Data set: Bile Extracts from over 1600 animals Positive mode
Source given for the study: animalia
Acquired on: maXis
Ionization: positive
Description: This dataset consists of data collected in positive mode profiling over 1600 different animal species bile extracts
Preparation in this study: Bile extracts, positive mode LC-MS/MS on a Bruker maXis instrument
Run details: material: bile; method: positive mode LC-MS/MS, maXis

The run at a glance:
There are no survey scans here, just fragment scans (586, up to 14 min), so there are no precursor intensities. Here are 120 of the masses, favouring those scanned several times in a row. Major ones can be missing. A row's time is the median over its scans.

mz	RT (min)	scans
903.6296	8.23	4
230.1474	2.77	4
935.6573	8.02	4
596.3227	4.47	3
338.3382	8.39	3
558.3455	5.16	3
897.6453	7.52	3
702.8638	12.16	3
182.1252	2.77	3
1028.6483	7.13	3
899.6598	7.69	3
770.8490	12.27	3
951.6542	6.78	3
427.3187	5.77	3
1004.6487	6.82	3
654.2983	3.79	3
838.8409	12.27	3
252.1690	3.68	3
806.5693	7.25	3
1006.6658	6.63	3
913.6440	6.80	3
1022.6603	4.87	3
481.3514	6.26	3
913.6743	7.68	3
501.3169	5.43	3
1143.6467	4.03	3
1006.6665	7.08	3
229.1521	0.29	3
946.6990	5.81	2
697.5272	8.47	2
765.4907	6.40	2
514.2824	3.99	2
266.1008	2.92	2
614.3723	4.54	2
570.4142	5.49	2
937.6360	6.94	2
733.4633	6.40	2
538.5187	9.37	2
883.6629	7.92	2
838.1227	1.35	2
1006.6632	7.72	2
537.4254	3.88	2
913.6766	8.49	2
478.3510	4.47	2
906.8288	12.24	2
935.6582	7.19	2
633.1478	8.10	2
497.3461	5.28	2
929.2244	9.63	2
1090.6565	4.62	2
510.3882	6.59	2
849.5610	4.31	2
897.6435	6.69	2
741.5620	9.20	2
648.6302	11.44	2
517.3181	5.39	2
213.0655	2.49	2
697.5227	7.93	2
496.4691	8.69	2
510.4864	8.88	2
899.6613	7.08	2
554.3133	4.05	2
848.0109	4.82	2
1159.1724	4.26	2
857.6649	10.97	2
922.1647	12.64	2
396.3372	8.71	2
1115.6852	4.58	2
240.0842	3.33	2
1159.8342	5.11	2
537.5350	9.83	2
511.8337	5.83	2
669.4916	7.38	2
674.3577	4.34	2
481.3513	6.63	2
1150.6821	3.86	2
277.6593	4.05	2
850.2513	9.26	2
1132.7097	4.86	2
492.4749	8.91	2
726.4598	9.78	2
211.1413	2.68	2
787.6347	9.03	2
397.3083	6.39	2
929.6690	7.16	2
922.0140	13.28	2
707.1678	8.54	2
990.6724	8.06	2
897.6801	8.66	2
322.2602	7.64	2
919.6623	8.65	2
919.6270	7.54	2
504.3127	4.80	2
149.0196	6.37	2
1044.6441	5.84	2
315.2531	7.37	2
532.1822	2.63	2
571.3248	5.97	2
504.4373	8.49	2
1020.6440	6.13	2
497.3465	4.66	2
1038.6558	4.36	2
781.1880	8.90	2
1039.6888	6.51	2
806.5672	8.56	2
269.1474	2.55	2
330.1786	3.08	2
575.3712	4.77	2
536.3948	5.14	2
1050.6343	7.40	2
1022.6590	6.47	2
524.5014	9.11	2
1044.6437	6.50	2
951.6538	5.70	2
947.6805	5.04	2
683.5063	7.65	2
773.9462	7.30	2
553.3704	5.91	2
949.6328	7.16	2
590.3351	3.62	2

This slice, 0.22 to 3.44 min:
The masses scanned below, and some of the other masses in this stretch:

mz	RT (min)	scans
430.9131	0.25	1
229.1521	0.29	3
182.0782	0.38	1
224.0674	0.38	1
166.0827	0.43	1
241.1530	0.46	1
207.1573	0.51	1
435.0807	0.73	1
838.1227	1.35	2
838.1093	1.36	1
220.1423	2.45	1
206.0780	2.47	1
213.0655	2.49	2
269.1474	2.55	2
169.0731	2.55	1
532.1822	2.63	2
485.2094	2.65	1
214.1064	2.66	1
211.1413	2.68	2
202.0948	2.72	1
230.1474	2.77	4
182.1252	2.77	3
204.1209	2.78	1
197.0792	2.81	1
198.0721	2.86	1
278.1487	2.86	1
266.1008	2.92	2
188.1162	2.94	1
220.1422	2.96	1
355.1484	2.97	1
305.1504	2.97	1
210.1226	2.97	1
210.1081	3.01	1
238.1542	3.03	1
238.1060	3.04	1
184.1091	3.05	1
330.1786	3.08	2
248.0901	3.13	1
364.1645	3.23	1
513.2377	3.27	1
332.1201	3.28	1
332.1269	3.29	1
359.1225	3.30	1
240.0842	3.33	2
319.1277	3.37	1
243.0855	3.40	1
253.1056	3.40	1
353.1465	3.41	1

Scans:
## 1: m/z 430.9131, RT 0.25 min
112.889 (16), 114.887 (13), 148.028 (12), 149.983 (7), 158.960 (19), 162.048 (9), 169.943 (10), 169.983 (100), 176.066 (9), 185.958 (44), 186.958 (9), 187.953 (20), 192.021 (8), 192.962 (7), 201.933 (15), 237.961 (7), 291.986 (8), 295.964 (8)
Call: Likely salt cluster ion. A better scan would help confirm this.

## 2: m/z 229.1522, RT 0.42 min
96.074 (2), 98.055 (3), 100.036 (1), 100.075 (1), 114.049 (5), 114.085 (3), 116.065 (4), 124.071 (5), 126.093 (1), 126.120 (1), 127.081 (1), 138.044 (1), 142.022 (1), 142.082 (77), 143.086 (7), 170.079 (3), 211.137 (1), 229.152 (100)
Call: Ion formula probably C11H21N2O3+. A better scan would help confirm this.

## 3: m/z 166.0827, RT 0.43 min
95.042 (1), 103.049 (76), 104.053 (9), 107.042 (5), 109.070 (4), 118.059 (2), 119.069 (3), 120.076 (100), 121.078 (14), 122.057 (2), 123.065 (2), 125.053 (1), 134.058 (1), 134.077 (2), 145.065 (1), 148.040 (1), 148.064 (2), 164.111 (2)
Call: By mass alone: 103.049 C3H7N2O2+. Formula candidates: C4H12N3O4+, score 0.16. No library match.

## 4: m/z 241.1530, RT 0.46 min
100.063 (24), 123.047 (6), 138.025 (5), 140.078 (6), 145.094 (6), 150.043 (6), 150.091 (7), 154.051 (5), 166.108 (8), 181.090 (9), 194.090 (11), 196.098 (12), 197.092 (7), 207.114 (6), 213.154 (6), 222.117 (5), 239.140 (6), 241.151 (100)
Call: Losses from the precursor: C3H9NO2 to 150.091. No formula scored well. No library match.

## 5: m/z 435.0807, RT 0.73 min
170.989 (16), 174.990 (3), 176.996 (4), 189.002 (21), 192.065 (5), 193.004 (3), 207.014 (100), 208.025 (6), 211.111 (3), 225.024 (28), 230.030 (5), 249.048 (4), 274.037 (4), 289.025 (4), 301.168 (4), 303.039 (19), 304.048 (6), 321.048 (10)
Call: Likely metal adduct ion. A better scan would help confirm this.

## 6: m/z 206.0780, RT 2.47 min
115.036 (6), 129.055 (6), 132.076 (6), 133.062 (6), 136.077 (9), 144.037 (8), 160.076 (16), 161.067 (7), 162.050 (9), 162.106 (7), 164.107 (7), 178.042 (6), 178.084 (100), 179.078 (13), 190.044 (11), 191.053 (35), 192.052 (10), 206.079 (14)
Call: Ion formula probably C9H13NNaO3+. This ion alone may not settle the call.
Assigned peaks: 115.036: C3H8NaO3+ | 129.055: C6H9O3+ | 133.062: C7H10NaO+ | 136.077: C8H10NO+ | 178.084: C8H13NNaO2+ | 206.079: C9H13NNaO3+ precursor

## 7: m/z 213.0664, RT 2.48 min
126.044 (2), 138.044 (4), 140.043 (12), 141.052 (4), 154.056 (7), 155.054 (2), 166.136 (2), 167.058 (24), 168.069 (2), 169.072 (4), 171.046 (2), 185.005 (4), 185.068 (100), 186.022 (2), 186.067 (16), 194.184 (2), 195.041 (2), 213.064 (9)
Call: Probably not a sample metabolite as such: calcium adduct ion, CaC8H15NO3+.

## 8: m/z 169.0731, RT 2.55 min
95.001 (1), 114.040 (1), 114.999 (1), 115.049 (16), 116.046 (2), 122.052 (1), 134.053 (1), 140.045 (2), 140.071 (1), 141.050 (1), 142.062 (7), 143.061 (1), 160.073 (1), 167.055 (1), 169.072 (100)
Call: Losses from the precursor: HCN to 142.062. Formula candidates: C6H9N4O2+, score 0.17. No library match.

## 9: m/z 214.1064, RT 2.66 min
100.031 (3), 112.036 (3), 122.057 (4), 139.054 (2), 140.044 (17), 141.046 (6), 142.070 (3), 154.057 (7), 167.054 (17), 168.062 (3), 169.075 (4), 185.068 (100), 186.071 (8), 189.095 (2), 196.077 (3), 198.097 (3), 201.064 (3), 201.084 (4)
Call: Ion formula probably C10H16NO4+. This ion alone may not settle the call.

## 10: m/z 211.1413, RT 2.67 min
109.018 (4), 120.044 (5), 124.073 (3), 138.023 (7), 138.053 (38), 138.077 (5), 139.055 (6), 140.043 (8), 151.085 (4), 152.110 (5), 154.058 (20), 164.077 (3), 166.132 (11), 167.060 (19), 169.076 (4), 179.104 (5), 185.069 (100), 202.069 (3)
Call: Ion formula C11H19N2O2+; adduct and structure open. A better scan would help confirm this. Some main peaks are unassigned, so the spectrum may be mixed.

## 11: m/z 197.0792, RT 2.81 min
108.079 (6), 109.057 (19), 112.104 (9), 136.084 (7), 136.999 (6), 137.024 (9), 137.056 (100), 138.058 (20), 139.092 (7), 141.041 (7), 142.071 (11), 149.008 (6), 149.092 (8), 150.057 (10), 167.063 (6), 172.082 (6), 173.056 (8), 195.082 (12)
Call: Ion formula C10H13O4+; adduct and structure open. A better scan would help confirm this. Some main peaks are unassigned, so the spectrum may be mixed.

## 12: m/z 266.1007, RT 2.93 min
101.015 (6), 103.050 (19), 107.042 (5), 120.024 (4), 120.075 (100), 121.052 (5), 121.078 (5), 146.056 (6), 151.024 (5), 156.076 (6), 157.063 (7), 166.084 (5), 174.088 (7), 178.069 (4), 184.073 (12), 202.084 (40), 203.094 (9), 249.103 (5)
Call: Ion formula probably C13H16NO5+. A better scan would help confirm this. Some main peaks are unassigned, so the spectrum may be mixed.

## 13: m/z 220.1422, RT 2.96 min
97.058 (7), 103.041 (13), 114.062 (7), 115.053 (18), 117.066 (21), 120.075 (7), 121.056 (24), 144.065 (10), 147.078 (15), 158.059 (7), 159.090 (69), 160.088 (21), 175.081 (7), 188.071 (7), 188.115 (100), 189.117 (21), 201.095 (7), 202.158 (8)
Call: Losses from the precursor: CH4O to 188.115. No formula scored well. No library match.

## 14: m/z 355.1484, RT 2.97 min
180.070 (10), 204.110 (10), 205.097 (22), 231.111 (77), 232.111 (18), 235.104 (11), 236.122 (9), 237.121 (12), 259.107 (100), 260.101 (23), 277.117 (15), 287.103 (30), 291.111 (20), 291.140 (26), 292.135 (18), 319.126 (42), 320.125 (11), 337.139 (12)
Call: Losses from the precursor: H2O to 337.139, 2 H2O to 319.126. No formula scored well. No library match.

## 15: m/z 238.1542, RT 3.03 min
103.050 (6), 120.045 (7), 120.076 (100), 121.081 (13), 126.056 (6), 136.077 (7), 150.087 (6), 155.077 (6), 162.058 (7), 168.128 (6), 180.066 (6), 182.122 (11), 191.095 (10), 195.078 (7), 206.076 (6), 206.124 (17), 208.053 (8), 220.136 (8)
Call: By mass alone: 126.056 C6H8NO2+. Formula candidates: C12H20N3O2+, score 0.12. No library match.

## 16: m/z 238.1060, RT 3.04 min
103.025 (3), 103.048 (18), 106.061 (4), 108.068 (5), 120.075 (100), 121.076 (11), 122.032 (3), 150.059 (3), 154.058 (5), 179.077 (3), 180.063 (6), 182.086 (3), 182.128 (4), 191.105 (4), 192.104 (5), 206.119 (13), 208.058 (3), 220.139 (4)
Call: Ion formula C12H16NO4+; adduct and structure open. A better scan would help confirm this. Some main peaks are unassigned, so the spectrum may be mixed.

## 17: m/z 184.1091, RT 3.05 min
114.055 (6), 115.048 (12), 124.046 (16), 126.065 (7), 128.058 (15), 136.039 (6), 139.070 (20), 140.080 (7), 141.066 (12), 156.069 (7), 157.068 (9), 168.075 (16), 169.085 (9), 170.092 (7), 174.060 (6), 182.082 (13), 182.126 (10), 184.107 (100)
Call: By mass alone: 114.055 C5H8NO2+. No formula scored well. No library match.

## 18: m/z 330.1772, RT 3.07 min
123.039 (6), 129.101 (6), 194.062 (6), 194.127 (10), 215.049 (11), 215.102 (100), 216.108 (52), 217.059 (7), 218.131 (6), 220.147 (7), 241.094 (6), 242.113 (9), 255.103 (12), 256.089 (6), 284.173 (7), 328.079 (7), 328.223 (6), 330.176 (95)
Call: No formula scored well. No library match.

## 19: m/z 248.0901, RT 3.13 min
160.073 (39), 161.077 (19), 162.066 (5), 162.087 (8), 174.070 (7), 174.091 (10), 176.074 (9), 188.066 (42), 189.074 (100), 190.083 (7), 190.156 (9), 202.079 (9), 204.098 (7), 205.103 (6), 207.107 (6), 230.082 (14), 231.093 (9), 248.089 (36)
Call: Likely formula C13H13NO4 ([M+H]+, ion C13H14NO4+). Some main peaks are unassigned, so the spectrum may be mixed.

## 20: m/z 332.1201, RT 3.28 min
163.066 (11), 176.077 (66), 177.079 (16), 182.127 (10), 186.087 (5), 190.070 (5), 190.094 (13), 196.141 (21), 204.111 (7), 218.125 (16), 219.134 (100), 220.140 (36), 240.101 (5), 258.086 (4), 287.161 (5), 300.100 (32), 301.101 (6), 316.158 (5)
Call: No formula scored well. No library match.

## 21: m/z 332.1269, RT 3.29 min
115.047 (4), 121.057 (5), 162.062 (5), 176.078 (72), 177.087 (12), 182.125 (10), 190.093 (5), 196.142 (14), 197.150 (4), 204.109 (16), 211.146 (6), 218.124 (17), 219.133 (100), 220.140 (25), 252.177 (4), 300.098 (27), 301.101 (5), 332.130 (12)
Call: No formula scored well. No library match.

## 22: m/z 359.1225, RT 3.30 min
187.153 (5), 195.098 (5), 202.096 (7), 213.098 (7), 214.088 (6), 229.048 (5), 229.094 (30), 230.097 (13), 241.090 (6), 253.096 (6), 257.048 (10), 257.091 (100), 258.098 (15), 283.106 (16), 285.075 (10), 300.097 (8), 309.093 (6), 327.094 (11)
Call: Losses from the precursor: CH4O to 327.094. Formula candidates: C18H19N2O6+, score 0.71. The first would be C18H18N2O6 as [M+H]+. If C18H19N2O6+: assigned product ions: 327.094 C17H15N2O5+, 285.075 C16H13O5+, 283.106 C16H15N2O3+, 257.091 C14H13N2O3+, 253.096 C15H13N2O2+, 229.048 C13H9O4+, 214.088 C13H12NO2+. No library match.

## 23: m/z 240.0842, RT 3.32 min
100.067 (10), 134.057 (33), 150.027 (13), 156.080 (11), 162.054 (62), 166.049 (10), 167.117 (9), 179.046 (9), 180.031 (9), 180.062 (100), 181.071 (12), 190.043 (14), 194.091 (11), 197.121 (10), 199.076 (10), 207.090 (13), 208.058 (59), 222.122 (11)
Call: Ion formula C11H14NO5+; adduct and structure open. A better scan would help confirm this.

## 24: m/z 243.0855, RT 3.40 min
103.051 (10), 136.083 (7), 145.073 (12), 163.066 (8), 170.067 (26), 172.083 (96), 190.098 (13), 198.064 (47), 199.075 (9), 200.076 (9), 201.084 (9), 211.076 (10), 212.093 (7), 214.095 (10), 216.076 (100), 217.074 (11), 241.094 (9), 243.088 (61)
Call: Ion formula C12H11N4O2+; adduct and structure open. A better scan would help confirm this.

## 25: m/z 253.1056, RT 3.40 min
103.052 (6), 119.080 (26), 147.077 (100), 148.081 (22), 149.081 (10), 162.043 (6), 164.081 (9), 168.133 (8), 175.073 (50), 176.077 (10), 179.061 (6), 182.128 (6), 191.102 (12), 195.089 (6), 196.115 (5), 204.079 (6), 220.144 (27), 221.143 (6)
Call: Ion formula probably C13H17O5+. Some main peaks are unassigned, so the spectrum may be mixed.

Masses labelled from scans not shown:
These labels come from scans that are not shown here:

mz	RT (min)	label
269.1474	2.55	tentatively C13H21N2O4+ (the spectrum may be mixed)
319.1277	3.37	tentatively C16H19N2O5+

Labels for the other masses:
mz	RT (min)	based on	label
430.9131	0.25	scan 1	probably a salt cluster ion
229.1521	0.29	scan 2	tentatively C11H21N2O3+
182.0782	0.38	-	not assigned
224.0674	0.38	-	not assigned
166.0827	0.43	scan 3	not assigned
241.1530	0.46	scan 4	not assigned
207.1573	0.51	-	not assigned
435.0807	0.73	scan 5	probably a metal adduct ion
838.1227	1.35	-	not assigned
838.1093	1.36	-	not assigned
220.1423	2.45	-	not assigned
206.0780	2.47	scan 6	tentatively C9H13NNaO3+
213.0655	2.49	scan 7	probably a calcium adduct ion
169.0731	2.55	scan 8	not assigned
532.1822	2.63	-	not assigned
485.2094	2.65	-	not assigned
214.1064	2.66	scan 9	tentatively C10H16NO4+
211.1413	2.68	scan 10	probably C11H19N2O2+ (the spectrum may be mixed)
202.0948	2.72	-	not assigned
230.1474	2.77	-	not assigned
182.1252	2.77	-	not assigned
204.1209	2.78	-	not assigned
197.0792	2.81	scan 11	probably C10H13O4+ (the spectrum may be mixed)
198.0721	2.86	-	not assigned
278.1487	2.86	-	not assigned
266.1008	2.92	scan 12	tentatively C13H16NO5+ (the spectrum may be mixed)
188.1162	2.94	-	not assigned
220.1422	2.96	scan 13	not assigned
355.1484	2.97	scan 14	not assigned
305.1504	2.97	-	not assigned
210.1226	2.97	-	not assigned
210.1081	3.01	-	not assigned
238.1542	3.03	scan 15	not assigned
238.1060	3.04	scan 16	probably C12H16NO4+ (the spectrum may be mixed)
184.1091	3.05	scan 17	not assigned
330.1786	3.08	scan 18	not assigned
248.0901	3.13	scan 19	probably C13H13NO4 [M+H]+ (the spectrum may be mixed)
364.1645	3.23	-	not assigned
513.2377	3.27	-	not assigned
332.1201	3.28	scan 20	not assigned
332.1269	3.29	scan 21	not assigned
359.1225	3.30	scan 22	not assigned
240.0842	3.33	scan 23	probably C11H14NO5+
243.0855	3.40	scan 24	probably C12H11N4O2+
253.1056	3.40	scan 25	tentatively C13H17O5+ (the spectrum may be mixed)
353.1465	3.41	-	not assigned